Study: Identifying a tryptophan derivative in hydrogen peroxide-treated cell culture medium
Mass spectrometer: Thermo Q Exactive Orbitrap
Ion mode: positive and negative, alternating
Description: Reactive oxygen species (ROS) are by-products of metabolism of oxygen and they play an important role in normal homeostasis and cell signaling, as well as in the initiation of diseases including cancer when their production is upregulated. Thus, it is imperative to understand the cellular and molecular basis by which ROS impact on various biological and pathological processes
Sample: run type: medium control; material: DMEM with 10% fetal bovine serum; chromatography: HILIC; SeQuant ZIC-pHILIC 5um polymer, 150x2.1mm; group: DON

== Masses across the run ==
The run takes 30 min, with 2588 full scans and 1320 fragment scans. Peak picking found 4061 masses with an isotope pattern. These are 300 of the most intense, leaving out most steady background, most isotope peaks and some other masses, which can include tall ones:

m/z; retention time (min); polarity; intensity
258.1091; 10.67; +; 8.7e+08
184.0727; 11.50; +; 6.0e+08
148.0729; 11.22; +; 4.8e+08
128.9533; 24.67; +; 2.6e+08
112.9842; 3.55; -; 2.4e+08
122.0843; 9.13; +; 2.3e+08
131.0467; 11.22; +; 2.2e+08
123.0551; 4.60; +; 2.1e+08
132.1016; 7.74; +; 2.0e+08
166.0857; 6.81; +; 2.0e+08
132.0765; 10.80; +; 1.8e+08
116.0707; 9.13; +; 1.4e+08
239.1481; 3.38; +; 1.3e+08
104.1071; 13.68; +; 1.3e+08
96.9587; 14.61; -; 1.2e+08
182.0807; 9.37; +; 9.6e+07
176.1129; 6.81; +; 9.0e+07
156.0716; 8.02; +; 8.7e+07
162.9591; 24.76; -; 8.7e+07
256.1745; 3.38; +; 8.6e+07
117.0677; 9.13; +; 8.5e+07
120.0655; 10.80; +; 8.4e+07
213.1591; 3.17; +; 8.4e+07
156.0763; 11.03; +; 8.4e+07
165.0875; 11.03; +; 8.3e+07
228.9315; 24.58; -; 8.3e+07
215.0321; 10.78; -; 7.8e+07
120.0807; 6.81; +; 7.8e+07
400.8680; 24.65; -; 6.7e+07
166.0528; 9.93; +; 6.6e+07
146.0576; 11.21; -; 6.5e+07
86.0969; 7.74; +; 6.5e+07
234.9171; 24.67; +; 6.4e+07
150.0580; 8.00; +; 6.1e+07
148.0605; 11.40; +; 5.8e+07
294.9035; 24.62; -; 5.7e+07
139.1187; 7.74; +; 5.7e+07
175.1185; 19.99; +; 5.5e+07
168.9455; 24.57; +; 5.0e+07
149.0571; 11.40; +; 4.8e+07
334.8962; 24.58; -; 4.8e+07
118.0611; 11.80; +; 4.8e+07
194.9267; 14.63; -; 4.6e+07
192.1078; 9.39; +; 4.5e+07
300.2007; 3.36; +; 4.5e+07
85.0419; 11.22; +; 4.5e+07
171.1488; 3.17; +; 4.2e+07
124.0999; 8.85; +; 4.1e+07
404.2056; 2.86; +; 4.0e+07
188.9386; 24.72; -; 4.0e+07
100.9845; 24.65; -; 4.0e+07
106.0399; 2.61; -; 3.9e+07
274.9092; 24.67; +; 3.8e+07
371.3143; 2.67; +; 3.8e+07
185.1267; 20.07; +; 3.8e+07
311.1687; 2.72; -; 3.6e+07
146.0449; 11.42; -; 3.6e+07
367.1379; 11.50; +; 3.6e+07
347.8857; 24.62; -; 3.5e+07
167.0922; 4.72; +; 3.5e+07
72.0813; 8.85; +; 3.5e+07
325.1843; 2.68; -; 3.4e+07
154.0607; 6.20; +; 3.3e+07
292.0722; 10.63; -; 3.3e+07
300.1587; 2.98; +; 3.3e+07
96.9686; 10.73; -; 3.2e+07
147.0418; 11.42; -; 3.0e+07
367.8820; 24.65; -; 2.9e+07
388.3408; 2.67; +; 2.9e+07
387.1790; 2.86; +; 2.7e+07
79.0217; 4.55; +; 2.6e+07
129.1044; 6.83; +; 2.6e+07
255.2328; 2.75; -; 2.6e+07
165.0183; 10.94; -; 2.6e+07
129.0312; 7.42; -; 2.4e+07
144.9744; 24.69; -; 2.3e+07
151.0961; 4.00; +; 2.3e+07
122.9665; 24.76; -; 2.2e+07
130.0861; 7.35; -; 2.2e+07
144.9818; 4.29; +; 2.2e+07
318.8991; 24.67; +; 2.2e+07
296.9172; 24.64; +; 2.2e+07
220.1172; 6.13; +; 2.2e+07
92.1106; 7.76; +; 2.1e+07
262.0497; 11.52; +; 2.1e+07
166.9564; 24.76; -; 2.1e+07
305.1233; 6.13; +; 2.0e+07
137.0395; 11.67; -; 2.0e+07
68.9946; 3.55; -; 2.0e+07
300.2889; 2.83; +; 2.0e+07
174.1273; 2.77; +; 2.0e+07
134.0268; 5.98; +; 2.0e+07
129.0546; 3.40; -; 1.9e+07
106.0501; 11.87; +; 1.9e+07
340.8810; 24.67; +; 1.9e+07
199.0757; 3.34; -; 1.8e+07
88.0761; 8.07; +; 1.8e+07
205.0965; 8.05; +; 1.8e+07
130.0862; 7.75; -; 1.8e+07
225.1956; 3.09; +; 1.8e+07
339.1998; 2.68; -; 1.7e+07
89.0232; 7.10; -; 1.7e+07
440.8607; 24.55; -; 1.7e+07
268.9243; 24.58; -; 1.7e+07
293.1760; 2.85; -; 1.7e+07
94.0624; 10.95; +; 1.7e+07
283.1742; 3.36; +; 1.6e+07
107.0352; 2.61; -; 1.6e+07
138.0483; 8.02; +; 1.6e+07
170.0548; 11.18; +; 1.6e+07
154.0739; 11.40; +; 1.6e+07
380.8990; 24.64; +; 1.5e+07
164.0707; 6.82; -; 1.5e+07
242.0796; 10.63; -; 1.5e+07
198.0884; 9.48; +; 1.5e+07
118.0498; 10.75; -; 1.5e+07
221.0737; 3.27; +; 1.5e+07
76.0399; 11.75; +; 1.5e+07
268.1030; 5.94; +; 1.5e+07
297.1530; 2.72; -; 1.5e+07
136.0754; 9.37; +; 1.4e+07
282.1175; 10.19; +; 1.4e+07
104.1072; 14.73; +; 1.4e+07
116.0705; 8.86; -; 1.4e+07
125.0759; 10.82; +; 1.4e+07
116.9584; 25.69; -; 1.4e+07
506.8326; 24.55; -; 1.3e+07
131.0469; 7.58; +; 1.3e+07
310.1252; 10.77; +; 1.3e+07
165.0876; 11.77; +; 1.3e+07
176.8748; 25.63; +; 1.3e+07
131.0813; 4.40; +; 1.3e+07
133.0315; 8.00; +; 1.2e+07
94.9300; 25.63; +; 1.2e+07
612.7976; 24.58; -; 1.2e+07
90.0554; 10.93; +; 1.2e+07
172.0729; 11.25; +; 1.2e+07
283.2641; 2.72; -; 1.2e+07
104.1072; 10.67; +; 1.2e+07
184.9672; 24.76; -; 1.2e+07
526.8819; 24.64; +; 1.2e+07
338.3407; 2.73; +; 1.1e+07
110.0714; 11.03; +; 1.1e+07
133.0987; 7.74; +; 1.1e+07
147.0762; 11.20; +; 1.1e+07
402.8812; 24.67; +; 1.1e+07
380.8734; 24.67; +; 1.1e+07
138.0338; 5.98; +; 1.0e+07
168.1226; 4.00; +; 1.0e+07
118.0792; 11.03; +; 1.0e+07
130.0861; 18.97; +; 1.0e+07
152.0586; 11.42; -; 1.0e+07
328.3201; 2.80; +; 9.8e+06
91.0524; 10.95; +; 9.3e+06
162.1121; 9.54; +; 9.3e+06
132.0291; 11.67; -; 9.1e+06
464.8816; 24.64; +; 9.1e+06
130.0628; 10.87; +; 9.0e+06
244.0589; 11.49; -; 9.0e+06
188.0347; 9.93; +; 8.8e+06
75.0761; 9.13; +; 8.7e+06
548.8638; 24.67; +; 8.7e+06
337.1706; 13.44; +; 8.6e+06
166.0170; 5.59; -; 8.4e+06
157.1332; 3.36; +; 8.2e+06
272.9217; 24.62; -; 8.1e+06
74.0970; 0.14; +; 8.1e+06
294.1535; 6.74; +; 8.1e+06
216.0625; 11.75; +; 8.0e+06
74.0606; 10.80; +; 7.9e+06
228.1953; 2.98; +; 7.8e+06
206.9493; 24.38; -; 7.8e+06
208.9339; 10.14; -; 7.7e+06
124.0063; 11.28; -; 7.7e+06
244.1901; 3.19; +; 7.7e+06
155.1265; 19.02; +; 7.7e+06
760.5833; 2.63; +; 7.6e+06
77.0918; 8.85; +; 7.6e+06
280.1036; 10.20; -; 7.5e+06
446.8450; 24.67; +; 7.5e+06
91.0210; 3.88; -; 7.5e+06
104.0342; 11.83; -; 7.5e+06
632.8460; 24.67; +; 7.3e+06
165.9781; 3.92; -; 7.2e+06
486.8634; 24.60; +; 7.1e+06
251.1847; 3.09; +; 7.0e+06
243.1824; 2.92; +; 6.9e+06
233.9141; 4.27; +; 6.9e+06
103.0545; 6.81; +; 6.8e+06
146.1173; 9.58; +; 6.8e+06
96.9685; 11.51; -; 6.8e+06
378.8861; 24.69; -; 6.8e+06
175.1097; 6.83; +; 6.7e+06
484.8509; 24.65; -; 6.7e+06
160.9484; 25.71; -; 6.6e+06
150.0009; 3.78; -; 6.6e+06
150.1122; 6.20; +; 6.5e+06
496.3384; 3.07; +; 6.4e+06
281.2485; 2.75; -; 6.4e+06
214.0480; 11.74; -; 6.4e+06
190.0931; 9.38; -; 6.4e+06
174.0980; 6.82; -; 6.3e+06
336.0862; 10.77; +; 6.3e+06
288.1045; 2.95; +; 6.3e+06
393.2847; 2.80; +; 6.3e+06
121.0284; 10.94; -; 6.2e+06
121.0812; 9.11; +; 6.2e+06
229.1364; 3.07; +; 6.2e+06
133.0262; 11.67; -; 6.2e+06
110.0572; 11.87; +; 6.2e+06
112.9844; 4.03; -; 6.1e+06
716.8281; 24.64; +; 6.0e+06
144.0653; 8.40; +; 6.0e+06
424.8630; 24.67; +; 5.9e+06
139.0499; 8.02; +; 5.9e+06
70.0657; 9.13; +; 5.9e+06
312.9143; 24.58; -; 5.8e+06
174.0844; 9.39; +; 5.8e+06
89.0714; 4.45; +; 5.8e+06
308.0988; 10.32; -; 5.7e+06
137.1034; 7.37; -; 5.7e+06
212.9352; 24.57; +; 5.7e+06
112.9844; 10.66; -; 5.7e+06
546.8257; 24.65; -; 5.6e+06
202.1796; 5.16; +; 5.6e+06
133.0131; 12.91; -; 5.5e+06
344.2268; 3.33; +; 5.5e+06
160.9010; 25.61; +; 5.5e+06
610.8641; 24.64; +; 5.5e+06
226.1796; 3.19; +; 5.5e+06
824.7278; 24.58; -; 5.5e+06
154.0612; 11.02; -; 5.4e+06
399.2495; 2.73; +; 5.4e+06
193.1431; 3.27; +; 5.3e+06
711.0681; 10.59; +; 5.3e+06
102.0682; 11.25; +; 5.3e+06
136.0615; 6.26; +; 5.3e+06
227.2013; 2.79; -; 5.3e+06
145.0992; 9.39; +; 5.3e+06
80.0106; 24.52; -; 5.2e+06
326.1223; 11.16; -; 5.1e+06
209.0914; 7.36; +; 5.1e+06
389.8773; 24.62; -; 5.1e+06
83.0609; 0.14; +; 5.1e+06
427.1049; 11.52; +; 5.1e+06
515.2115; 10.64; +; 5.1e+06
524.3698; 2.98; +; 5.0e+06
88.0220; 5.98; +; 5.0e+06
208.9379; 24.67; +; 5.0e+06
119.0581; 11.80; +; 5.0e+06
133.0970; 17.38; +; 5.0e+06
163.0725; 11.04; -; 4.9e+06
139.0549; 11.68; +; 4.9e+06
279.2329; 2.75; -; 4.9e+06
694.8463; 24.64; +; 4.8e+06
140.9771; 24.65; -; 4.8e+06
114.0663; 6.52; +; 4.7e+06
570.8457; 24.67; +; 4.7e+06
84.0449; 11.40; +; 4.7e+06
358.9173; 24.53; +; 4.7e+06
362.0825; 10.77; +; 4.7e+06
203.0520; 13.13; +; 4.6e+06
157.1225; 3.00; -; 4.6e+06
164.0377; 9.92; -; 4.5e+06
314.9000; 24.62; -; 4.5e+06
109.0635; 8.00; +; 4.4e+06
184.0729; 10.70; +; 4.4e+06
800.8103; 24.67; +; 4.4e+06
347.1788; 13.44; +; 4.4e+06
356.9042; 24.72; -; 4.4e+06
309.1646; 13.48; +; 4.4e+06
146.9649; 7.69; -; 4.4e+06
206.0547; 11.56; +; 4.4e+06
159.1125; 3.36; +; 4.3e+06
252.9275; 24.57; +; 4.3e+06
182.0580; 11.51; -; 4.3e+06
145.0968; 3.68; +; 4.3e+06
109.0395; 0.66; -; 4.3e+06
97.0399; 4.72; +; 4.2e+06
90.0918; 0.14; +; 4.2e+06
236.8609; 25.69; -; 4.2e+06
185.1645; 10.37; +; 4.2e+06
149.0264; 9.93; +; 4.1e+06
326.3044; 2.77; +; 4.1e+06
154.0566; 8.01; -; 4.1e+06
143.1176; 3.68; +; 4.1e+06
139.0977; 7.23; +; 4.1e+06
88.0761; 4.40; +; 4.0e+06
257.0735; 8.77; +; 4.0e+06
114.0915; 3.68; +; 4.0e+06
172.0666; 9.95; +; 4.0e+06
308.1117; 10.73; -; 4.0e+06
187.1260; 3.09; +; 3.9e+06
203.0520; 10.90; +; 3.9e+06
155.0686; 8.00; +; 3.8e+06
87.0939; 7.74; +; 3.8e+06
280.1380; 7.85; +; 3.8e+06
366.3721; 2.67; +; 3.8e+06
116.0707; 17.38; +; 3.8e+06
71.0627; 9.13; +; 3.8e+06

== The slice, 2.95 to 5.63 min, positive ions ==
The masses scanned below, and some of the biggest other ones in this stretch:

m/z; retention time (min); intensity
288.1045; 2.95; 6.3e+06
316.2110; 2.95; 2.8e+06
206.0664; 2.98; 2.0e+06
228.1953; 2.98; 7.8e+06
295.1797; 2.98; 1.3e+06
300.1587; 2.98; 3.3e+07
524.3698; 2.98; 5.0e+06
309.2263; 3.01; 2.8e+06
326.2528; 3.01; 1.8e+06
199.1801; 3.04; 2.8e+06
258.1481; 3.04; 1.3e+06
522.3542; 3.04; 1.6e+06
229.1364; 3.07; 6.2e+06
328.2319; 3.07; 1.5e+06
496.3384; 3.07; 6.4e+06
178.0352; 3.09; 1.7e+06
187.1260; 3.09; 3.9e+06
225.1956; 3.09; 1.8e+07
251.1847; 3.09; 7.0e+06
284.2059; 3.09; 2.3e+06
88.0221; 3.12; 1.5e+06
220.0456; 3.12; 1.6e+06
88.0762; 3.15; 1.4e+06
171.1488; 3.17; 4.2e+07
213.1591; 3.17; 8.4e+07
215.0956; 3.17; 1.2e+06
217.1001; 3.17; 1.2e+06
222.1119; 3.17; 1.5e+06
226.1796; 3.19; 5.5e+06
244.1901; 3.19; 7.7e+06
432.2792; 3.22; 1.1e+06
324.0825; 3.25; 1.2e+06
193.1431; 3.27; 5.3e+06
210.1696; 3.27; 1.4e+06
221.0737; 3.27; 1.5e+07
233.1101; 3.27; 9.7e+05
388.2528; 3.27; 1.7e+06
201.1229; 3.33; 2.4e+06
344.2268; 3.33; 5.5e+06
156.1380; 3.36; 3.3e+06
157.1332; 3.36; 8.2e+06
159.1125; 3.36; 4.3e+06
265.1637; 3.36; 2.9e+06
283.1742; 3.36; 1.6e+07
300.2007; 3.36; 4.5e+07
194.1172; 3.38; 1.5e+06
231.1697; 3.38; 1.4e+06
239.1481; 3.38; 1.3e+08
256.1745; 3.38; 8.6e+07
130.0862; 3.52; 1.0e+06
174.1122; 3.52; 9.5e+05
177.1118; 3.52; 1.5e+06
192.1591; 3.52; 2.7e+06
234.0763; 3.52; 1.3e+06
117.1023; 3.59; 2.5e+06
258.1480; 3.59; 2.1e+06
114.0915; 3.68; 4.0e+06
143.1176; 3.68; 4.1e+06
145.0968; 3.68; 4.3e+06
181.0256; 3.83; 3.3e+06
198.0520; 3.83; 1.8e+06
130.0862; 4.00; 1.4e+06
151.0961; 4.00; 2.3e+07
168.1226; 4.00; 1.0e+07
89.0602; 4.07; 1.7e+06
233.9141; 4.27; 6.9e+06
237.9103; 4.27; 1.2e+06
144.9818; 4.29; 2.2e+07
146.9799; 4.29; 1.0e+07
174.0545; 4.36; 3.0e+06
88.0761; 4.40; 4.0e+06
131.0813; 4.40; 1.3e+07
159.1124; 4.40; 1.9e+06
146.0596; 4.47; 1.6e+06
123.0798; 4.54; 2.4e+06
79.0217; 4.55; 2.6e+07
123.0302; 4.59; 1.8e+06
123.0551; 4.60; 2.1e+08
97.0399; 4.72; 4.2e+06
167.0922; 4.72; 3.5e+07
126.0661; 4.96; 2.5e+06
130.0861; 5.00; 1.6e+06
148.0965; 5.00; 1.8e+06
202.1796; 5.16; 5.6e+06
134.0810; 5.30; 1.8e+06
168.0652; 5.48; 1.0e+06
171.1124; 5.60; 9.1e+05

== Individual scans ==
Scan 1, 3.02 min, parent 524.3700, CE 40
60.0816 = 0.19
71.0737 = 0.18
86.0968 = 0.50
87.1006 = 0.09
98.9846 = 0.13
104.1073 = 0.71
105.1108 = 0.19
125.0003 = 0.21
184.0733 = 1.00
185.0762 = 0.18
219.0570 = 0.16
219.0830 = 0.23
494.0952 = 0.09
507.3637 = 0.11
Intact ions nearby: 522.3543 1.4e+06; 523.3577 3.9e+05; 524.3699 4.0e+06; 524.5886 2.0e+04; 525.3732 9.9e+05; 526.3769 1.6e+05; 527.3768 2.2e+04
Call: lysophosphatidylcholine; LPC 18:0; C26H54NO7P; [M+H]+.
Peak assignments: 60.0816: C3H10N+; 86.0968: C5H12N+; 98.9846: H4O4P+; 104.1073: C5H14NO+; 125.0003: C2H6O4P+; 184.0733: C5H15NO4P+

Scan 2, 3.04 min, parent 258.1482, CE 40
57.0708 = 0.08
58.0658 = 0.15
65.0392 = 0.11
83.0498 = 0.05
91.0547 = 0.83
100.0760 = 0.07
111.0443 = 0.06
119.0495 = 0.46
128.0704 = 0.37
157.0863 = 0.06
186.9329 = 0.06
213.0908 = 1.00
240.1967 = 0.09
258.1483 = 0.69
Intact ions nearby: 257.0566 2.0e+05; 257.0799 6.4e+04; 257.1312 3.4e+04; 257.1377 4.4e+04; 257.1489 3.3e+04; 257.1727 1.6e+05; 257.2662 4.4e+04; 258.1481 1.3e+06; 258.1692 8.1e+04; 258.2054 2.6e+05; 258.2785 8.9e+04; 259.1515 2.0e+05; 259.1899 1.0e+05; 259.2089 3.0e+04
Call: Ion formula C16H20NO2+; adduct and structure open.
Peak assignments: 57.0708: C4H9+; 58.0658: C3H8N+; 65.0392: C5H5+; 83.0498: C5H7O+; 91.0547: C7H7+; 100.0760: C5H10NO+; 111.0443: C6H7O2+; 119.0495: C8H7O+; 128.0704: C6H10NO2+; 258.1483: C16H20NO2+ (precursor)
Chance of each structure for C16H19NO2 [M+H]+: Medifoxamine, CN(C)CC(Oc1ccccc1)Oc1ccccc1 (23%); 4-[2-(dimethylamino)-1-(4-hydroxyphenyl)ethyl]phenol, CN(C)CC(c1ccc(O)cc1)c1ccc(O)cc1 (8%); other (69%)

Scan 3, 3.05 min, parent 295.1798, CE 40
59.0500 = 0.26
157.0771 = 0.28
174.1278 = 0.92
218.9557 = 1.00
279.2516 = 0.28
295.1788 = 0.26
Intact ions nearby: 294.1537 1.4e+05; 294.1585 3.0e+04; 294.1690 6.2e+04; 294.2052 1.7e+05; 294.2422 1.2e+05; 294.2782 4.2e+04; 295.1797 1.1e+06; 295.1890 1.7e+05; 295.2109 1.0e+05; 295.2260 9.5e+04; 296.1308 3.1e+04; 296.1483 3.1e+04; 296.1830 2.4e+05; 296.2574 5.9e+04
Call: Ion formula probably C19H23N2O+.
Peak assignments: 59.0500: C3H7O+; 157.0771: C10H9N2+; 174.1278: C12H16N+; 295.1788: C19H23N2O+ (precursor)
Chance of each structure for C19H22N2O [M+H]+: N-(1-benzylpiperidin-4-yl)benzamide, O=C(NC1CCN(Cc2ccccc2)CC1)c1ccccc1 (11%); other (89%)

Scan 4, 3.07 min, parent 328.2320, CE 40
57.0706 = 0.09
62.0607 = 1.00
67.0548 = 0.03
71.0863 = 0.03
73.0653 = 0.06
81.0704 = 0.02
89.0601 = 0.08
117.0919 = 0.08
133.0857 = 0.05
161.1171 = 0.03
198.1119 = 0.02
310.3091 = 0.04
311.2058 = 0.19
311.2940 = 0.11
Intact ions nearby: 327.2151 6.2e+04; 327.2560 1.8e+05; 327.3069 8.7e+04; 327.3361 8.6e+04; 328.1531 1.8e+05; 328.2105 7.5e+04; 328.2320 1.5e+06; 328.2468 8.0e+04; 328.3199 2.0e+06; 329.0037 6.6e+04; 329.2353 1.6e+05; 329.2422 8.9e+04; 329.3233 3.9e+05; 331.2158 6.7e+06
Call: Ion formula probably C14H34NO7+. The call may need more than this one scan. The spectrum may be mixed.
Peak assignments: 57.0706: C4H9+; 73.0653: C4H9O+; 89.0601: C4H9O2+; 117.0919: C6H13O2+; 133.0857: C6H13O3+

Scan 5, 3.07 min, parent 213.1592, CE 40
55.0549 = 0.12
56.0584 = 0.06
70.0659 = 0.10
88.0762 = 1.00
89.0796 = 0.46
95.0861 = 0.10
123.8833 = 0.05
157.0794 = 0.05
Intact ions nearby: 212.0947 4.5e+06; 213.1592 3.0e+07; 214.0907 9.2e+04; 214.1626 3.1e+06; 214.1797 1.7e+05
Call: Ion formula C11H21N2O2+; adduct and structure open.
Peak assignments: 55.0549: C4H7+; 70.0659: C4H8N+; 88.0762: C4H10NO+; 95.0861: C7H11+
Chance of each structure for C11H20N2O2 [M+H]+: N-cyclohexylmorpholine-4-carboxamide, O=C(NC1CCCCC1)N1CCOCC1 (11%); other (89%)

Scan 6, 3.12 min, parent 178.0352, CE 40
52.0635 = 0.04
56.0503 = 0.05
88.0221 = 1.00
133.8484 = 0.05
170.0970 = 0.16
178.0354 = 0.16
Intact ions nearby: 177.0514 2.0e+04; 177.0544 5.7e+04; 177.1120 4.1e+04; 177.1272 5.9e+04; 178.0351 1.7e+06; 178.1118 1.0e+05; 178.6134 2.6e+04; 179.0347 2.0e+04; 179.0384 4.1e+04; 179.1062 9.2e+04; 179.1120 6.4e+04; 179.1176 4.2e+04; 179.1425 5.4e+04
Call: C6H12NOS2+; most likely C6H11NOS2 as [M+H]+. No structure assigned.
Peak assignments: 56.0503: C3H6N+; 88.0221: C3H6NS+ (loss of C3H6OS); 178.0354: C6H12NOS2+ (precursor)

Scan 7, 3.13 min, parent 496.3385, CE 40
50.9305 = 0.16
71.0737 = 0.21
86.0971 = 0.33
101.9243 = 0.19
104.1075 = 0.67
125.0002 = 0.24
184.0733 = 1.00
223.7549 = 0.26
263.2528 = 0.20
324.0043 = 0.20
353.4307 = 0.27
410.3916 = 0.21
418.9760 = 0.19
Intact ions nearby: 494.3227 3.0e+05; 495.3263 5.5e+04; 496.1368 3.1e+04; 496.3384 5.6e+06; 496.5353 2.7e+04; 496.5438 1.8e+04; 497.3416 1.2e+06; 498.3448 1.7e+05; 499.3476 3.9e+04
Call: [M+H]+ of LPC 16:0, C24H50NO7P (rule-based lipid annotation). The spectrum gives chain length, not branching or attachment site.
Peak assignments: 86.0971: C5H12N+; 104.1075: C5H14NO+; 125.0002: C2H6O4P+; 184.0733: C5H15NO4P+

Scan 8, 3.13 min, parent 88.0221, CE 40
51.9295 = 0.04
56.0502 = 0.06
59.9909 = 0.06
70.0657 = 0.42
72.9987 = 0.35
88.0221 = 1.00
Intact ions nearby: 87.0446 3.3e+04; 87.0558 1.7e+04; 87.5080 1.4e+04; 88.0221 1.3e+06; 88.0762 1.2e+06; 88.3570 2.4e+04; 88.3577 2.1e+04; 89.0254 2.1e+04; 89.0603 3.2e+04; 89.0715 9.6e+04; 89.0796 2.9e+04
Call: Elutes with scan 6, whose fragments include this mass, so it may be a piece formed before the scan. Going by this scan only: Ion formula probably C3H6NS+.
Peak assignments: 56.0502: C3H6N+ (loss of S); 59.9909: CH2NS+ (loss of C2H4); 88.0221: C3H6NS+ (precursor)
Chance of each structure for C3H5NS [M+H]+: Ethyl isothiocyanate, CCN=C=S (7%); 2-methyliminoethanethial, CN=CC=S (5%); 2-(methylamino)ethynethiol, CNC#CS (3%); 1-thionitrosoprop-1-ene, CC=CN=S (3%); other (82%)

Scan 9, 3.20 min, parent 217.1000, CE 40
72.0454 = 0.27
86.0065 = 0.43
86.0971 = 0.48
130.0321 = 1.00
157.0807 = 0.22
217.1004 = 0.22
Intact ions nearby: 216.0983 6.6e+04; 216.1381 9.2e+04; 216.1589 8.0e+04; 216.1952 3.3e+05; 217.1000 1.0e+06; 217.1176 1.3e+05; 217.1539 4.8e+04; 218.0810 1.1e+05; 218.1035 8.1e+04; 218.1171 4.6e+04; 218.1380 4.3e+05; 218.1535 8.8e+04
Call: C9H17N2O2S+; most likely C9H16N2O2S as [M+H]+. No structure assigned.
Peak assignments: 72.0454: C3H6NO+; 86.0065: C3H4NS+; 86.0971: C5H12N+; 130.0321: C5H8NOS+ (loss of C4H9NO); 157.0807: C7H13N2S+ (loss of C2H4O2); 217.1004: C9H17N2O2S+ (precursor)
Chance of each structure for C9H16N2O2S [M+H]+: dimorpholin-4-ylmethanethione, S=C(N1CCOCC1)N1CCOCC1 (7%); (2-methyl-1,3-oxazolidin-3-yl)-morpholin-4-ylmethanethione, CC1OCCN1C(=S)N1CCOCC1 (5%); other (88%)

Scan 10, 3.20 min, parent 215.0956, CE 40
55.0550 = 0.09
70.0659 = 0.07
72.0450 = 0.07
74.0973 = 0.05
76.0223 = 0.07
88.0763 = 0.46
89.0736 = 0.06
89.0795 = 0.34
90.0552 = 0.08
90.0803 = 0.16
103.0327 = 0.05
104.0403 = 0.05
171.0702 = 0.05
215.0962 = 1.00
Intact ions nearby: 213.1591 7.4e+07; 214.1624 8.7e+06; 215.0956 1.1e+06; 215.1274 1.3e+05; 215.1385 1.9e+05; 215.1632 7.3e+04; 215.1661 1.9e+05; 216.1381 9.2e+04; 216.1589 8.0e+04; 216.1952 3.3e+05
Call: Not annotated.

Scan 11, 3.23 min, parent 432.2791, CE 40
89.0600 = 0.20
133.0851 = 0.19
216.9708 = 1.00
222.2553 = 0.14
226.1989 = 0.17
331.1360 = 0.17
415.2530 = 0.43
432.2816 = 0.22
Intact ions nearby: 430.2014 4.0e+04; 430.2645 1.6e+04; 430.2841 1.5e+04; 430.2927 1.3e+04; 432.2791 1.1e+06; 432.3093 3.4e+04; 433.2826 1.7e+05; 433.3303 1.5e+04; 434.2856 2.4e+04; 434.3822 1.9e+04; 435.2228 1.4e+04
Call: Ion formula C18H42NO10+; adduct and structure open. This scan alone may not settle the call. Some main peaks are unassigned, so the spectrum may be mixed.

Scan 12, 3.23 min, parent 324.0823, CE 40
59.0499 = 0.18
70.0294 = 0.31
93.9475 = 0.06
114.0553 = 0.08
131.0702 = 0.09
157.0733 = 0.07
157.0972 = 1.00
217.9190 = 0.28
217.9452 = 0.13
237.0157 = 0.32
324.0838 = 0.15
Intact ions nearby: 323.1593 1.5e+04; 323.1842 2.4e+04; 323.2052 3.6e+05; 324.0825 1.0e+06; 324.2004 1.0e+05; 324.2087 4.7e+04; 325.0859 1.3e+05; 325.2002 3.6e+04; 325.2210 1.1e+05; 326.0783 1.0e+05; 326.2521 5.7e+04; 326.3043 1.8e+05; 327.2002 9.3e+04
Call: No annotation.

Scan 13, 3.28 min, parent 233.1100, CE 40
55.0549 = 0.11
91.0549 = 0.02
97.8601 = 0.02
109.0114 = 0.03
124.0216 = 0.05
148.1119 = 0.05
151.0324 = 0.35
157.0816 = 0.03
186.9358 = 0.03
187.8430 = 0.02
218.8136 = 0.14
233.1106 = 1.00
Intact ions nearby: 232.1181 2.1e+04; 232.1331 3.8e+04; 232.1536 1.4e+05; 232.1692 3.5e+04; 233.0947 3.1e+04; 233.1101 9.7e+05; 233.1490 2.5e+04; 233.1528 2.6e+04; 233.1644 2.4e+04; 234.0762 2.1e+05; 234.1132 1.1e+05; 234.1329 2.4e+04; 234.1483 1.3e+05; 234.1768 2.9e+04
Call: Likely N-Cyclohexyl-1,3-benzothiazol-2-amine, c1ccc2sc(NC3CCCCC3)nc2c1 (C13H16N2S, [M+H]+). Class: Benzothiazoles.
Peak assignments: 55.0549: C4H7+; 91.0549: C7H7+; 109.0114: C6H5S+; 124.0216: C6H6NS+; 148.1119: C10H14N+ (loss of C3H3NS); 151.0324: C7H7N2S+ (loss of C6H10); 233.1106: C13H17N2S+ (precursor)
Chance of each structure for C13H16N2S [M+H]+: N-Cyclohexyl-1,3-benzothiazol-2-amine, c1ccc2sc(NC3CCCCC3)nc2c1 (71%); other (29%)

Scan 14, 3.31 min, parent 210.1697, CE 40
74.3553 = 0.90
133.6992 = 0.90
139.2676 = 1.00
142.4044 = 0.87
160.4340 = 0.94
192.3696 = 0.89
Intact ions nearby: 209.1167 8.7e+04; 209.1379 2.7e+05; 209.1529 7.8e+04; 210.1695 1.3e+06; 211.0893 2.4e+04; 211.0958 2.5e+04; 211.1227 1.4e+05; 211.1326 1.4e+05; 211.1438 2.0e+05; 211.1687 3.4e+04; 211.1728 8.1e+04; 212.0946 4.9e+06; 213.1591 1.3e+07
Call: Ion formula probably C9H24NO4+. Another ion of the same compound would help confirm this. Some main peaks are unassigned, so the spectrum may be mixed.

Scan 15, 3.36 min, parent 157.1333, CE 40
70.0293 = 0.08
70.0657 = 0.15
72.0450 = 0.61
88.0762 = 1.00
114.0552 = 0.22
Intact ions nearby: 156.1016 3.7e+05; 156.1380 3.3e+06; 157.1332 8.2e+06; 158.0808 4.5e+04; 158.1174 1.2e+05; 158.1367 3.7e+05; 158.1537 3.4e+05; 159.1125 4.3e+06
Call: Ion formula C8H17N2O+; adduct and structure open.
Peak assignments: 70.0293: C3H4NO+ (loss of C5H13N); 70.0657: C4H8N+ (loss of C4H9NO); 72.0450: C3H6NO+ (loss of C5H11N); 88.0762: C4H10NO+ (loss of C4H7N)

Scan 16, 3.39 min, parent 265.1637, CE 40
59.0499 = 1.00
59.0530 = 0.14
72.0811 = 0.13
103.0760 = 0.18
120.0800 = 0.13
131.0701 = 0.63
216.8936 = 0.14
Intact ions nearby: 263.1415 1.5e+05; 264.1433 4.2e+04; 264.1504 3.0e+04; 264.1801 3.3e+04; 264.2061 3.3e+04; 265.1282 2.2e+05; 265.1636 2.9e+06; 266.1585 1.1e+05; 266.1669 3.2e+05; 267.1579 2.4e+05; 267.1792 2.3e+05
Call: Unknown.

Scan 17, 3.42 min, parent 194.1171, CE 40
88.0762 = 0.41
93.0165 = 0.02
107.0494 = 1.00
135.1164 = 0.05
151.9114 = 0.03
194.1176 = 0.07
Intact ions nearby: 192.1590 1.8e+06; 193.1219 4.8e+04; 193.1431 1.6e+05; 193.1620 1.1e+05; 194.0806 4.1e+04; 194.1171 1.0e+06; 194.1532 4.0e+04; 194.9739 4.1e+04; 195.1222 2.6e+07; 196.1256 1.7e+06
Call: No annotation.

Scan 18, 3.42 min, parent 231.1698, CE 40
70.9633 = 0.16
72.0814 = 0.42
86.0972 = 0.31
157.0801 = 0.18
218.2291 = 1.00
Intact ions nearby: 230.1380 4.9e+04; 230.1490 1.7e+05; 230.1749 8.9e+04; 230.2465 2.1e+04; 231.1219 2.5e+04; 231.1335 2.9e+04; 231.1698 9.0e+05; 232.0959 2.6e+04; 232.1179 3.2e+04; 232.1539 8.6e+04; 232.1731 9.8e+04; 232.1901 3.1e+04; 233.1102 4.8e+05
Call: Ion formula probably C11H23N2O3+. Some main peaks are unassigned, so the spectrum may be mixed.

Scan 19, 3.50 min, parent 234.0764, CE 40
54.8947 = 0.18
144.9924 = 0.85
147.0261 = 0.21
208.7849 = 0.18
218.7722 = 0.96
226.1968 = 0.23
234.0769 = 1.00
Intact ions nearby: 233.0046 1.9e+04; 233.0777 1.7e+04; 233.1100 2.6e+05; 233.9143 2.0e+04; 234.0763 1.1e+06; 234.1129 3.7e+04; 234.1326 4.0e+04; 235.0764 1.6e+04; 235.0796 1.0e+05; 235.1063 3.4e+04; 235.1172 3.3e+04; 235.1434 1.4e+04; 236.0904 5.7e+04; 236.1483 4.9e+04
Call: Ion formula probably C7H17NNaO4S+. This scan alone may not settle the call.

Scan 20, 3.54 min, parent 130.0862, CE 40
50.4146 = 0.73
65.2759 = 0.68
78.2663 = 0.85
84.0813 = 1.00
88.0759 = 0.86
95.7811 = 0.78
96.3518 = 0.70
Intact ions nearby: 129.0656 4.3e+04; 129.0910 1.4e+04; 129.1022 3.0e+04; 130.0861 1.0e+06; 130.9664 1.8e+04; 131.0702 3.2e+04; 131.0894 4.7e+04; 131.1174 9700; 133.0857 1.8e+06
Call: Ion formula C6H12NO2+; adduct and structure open. This scan alone may not settle the call. Some main peaks are unassigned, so the spectrum may be mixed.

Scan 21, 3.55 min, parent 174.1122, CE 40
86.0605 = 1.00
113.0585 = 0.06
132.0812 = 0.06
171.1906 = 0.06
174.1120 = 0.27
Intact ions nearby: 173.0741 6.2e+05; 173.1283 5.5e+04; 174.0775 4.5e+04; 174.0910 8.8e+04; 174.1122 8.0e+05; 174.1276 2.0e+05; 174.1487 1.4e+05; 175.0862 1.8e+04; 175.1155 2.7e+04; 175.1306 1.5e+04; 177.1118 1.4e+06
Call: C8H16NO3+; most likely C8H15NO3 as [M+H]+. No structure assigned.
Peak assignments: 86.0605: C4H8NO+ (loss of C4H8O2); 174.1120: C8H16NO3+ (precursor)

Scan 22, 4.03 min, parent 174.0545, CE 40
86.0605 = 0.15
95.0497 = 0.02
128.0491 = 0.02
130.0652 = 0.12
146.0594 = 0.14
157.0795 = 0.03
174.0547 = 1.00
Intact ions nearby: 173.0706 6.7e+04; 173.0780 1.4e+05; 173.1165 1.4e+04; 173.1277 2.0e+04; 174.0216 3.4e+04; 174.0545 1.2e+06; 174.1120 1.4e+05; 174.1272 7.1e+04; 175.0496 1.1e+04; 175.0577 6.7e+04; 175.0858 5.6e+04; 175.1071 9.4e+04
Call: C10H8NO2+; most likely C10H7NO2 as [M+H]+. No structure assigned.

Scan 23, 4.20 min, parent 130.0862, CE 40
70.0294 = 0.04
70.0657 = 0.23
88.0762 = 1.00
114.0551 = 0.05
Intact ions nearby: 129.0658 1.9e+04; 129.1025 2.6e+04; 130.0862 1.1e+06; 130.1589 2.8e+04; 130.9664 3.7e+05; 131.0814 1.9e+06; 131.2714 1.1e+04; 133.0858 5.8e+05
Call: Likely CC(=O)N1CCOCC1 (C6H11NO2, [M+H]+). Class: Oxazinanes.
Peak assignments: 70.0294: C3H4NO+ (loss of C3H8O); 70.0657: C4H8N+ (loss of C2H4O2); 88.0762: C4H10NO+ (loss of C2H2O); 114.0551: C5H8NO2+ (loss of CH4)
Chance of each structure for C6H11NO2 [M+H]+: CC(=O)N1CCOCC1 (73%); other (27%)

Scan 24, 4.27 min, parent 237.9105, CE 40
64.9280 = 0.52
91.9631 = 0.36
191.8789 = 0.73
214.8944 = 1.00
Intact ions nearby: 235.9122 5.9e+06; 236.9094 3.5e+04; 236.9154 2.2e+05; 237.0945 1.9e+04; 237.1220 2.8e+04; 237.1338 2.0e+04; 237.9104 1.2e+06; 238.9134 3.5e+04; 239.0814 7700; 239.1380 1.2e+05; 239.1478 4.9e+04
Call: Likely inorganic or metal-containing ion.

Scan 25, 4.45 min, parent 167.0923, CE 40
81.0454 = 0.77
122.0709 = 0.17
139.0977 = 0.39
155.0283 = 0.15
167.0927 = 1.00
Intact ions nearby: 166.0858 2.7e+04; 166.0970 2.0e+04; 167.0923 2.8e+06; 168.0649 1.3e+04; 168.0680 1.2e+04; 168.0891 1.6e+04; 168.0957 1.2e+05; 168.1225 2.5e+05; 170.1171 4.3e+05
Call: [M+H]+ of C7H10N4O; best candidate, uncertain: 4-amino-5-formamidomethyl-2-methylpyrimidine, Cc1ncc(CNC=O)c(N)n1. Class: Diazines.
Peak assignments: 81.0454: C4H5N2+ (loss of C3H6N2O); 122.0709: C6H8N3+ (loss of CH3NO); 139.0977: C6H11N4+ (loss of CO); 167.0927: C7H11N4O+ (precursor)
Chance of each structure for C7H10N4O [M+H]+: 4-amino-5-formamidomethyl-2-methylpyrimidine, Cc1ncc(CNC=O)c(N)n1 (65%); other (35%)

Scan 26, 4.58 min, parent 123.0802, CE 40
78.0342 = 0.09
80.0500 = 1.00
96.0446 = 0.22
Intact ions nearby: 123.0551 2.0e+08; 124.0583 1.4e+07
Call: Ion formula probably C8H11O+. The call may need more than this one scan. The spectrum may be mixed.

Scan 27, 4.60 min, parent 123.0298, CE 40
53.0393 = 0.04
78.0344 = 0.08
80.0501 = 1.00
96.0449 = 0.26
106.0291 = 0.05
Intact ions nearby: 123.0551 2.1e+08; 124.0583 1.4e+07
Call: No confident match or formula.

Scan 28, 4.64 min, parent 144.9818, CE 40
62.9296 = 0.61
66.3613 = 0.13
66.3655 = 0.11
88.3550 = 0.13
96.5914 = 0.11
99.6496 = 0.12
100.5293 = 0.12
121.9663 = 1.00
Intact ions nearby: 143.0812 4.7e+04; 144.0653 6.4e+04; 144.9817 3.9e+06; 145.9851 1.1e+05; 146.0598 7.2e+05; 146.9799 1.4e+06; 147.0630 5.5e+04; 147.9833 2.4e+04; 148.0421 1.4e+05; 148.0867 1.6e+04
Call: Likely inorganic or metal-containing ion.

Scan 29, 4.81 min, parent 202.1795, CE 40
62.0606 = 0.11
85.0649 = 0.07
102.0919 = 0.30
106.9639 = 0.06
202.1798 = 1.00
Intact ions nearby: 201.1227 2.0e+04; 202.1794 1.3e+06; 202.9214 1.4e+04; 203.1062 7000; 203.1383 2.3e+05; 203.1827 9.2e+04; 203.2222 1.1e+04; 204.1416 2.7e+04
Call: Ion formula C11H24NO2+; adduct and structure open.
Peak assignments: 62.0606: C2H8NO+; 85.0649: C5H9O+; 102.0919: C5H12NO+; 202.1798: C11H24NO2+ (precursor)
Chance of each structure for C11H23NO2 [M+H]+: 4-Hydroxy-1-(2-hydroxyethyl)-2,2,6,6-tetramethylpiperidine, CC1(C)CC(O)CC(C)(C)N1CCO (13%); other (87%)

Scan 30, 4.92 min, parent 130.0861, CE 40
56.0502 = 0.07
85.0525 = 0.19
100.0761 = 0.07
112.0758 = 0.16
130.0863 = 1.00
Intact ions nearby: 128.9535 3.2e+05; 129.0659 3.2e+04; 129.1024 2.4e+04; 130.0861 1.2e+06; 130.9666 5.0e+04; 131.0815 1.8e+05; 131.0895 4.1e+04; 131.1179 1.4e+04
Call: C6H12NO2+; most likely C6H11NO2 as [M+H]+. No structure assigned.
Peak assignments: 56.0502: C3H6N+ (loss of C3H6O2); 100.0761: C5H10NO+ (loss of CH2O); 112.0758: C6H10NO+ (loss of H2O); 130.0863: C6H12NO2+ (precursor)

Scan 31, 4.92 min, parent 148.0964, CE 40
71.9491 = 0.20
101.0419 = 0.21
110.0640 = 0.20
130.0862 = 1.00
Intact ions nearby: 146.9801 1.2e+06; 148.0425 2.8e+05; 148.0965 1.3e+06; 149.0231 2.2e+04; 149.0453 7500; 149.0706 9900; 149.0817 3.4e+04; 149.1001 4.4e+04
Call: Ion formula C6H14NO3+; adduct and structure open.
Peak assignments: 130.0862: C6H12NO2+ (loss of H2O)

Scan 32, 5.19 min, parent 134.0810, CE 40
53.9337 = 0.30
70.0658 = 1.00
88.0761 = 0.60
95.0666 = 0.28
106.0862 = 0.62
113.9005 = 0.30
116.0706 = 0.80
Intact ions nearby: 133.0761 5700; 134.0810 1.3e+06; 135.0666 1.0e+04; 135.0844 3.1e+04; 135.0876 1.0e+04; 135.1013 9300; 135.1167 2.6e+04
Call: N,N-Bis(2-hydroxyethyl)formamide, O=CN(CCO)CCO or a close isomer (C5H11NO3, [M+H]+). Class: Carboxylic acids and derivatives.
Peak assignments: 70.0658: C4H8N+ (loss of CH2O2 + H2O); 88.0761: C4H10NO+ (loss of CH2O2); 106.0862: C4H12NO2+ (loss of CO); 116.0706: C5H10NO2+ (loss of H2O)
Chance of each structure for C5H11NO3 [M+H]+: N,N-Bis(2-hydroxyethyl)formamide, O=CN(CCO)CCO (29%); other (71%)

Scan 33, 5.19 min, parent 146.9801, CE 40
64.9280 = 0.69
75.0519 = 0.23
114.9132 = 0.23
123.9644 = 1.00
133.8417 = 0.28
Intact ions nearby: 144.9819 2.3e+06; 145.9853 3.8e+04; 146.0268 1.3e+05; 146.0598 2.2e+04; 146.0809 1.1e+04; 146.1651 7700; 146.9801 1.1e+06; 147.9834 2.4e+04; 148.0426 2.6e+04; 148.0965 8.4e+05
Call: Likely inorganic or metal-containing ion.

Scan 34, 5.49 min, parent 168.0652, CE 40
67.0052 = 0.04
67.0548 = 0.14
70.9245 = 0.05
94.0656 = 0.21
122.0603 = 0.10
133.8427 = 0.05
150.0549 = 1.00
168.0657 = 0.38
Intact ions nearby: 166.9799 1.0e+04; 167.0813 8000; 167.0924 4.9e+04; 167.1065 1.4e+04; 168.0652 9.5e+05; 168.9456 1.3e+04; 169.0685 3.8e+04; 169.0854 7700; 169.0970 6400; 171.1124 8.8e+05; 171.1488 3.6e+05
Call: C8H10NO3+; most likely C8H9NO3 as [M+H]+. No structure assigned. Class: Pyridines and derivatives.
Peak assignments: 67.0548: C5H7+; 94.0656: C6H8N+ (loss of C2H2O3); 122.0603: C7H8NO+ (loss of CH2O2); 150.0549: C8H8NO2+ (loss of H2O); 168.0657: C8H10NO3+ (precursor)
Chance of each structure for C8H9NO3 [M+H]+: Pyridoxal, Cc1ncc(CO)c(C=O)c1O (15%); other (85%)

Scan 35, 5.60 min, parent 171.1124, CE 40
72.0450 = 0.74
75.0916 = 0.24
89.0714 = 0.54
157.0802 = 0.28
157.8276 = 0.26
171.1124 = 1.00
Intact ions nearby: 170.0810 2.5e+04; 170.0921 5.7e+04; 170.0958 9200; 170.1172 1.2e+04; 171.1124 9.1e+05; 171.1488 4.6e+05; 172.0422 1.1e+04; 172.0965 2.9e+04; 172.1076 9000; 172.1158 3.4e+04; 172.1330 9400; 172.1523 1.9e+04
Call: Ion formula C8H15N2O2+; adduct and structure open.
Peak assignments: 72.0450: C3H6NO+ (loss of C5H9NO); 75.0916: C3H11N2+ (loss of C5H4O2); 89.0714: C3H9N2O+ (loss of C5H6O); 171.1124: C8H15N2O2+ (precursor)

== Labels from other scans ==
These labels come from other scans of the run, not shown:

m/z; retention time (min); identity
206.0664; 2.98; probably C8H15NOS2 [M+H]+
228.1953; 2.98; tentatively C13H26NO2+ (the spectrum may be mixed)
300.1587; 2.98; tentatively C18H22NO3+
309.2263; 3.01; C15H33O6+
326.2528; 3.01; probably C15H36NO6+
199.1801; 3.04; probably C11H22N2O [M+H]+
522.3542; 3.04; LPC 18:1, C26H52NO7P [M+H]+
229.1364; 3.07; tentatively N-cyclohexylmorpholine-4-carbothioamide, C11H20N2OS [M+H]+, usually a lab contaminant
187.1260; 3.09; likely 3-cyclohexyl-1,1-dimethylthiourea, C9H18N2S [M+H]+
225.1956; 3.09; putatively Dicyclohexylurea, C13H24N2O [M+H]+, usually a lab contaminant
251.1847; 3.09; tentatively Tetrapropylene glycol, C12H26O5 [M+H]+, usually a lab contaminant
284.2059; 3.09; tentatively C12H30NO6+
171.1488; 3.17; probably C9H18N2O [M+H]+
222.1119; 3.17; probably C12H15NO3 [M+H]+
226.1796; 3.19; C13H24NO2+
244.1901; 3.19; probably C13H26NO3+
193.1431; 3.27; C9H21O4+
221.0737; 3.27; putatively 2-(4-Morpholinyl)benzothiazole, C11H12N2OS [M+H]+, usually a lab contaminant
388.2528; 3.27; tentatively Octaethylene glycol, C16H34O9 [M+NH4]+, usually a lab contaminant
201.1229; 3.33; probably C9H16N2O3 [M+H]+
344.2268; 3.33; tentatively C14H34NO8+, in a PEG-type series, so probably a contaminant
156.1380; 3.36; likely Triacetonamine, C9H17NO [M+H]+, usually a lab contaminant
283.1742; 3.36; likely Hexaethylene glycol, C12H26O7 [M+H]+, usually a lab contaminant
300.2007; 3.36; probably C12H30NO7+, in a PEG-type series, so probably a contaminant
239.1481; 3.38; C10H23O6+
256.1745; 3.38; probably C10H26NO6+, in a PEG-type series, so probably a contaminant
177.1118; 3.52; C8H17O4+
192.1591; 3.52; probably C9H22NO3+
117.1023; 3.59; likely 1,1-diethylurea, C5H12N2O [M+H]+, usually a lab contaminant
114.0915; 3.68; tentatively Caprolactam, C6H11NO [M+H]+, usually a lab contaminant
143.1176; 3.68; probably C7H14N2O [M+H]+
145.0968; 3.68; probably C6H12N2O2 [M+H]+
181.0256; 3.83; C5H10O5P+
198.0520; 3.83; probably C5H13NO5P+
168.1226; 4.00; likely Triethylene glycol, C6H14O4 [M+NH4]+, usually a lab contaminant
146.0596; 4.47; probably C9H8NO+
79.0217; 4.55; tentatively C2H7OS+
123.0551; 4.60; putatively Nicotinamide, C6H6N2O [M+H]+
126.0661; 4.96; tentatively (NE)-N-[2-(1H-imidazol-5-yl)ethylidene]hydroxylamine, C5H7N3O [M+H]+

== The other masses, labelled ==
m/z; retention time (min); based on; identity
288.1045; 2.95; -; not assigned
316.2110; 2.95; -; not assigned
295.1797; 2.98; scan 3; tentatively C19H23N2O+
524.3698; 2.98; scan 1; LPC 18:0, C26H54NO7P [M+H]+
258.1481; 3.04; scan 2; C16H20NO2+
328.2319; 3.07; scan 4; tentatively C14H34NO7+ (the spectrum may be mixed)
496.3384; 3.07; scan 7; LPC 16:0, C24H50NO7P [M+H]+
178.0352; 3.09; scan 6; probably C6H11NOS2 [M+H]+
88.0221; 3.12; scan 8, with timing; C3H6NS+, probably an in-source fragment of the molecule that gives 178.0352 (C6H11NOS2)
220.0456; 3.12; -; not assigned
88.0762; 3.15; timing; probably an in-source fragment of the molecule that gives 213.1591 (C11H21N2O2+)
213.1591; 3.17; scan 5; C11H21N2O2+
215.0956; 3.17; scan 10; not assigned
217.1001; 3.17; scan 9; probably C9H16N2O2S [M+H]+
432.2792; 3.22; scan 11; probably C18H42NO10+ (the spectrum may be mixed), in a PEG-type series, so probably a contaminant
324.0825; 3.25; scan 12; not assigned
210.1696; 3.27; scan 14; tentatively C9H24NO4+ (the spectrum may be mixed)
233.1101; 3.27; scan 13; likely N-Cyclohexyl-1,3-benzothiazol-2-amine, C13H16N2S [M+H]+, usually a lab contaminant
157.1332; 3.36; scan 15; C8H17N2O+
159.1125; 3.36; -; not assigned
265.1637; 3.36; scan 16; not assigned
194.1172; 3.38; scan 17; not assigned
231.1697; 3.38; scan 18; tentatively C11H23N2O3+ (the spectrum may be mixed)
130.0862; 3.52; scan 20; probably C6H12NO2+ (the spectrum may be mixed)
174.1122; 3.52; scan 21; probably C8H15NO3 [M+H]+
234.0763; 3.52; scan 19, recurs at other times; tentatively C7H17NNaO4S+ (perhaps background, or a peak's tail)
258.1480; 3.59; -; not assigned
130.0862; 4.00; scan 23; likely CC(=O)N1CCOCC1, C6H11NO2 [M+H]+
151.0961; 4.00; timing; probably [M+H]+ of the molecule that gives 168.1226 (likely Triethylene glycol), usually a lab contaminant
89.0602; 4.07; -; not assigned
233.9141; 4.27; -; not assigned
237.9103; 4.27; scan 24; probably an inorganic or metal-containing ion
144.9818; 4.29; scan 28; probably an inorganic or metal-containing ion
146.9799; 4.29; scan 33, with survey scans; probably an isotope peak of 144.9818
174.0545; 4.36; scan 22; probably C10H7NO2 [M+H]+
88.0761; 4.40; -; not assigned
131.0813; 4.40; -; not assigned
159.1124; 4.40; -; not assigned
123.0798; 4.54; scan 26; tentatively C8H11O+ (the spectrum may be mixed)
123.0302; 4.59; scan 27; not assigned
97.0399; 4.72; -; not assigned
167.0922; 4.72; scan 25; tentatively 4-amino-5-formamidomethyl-2-methylpyrimidine, C7H10N4O [M+H]+
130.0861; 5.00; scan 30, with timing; C6H12NO2+, probably an in-source fragment of the molecule that gives 148.0965 (C6H14NO3+)
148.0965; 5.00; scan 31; C6H14NO3+
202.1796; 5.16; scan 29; C11H24NO2+
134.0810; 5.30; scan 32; N,N-Bis(2-hydroxyethyl)formamide or an isomer, C5H11NO3 [M+H]+, usually a lab contaminant
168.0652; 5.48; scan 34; probably C8H9NO3 [M+H]+
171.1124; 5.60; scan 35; C8H15N2O2+

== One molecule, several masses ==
- At 3.09 min, 2 masses probably come from one molecule, C6H11NOS2: 178.0352 [M+H]+ and 88.0221 fragment.
- At 4.00 min, 2 masses probably come from one molecule, likely Triethylene glycol (C6H14O4), usually a lab contaminant: 168.1226 [M+NH4]+ and 151.0961 [M+H]+.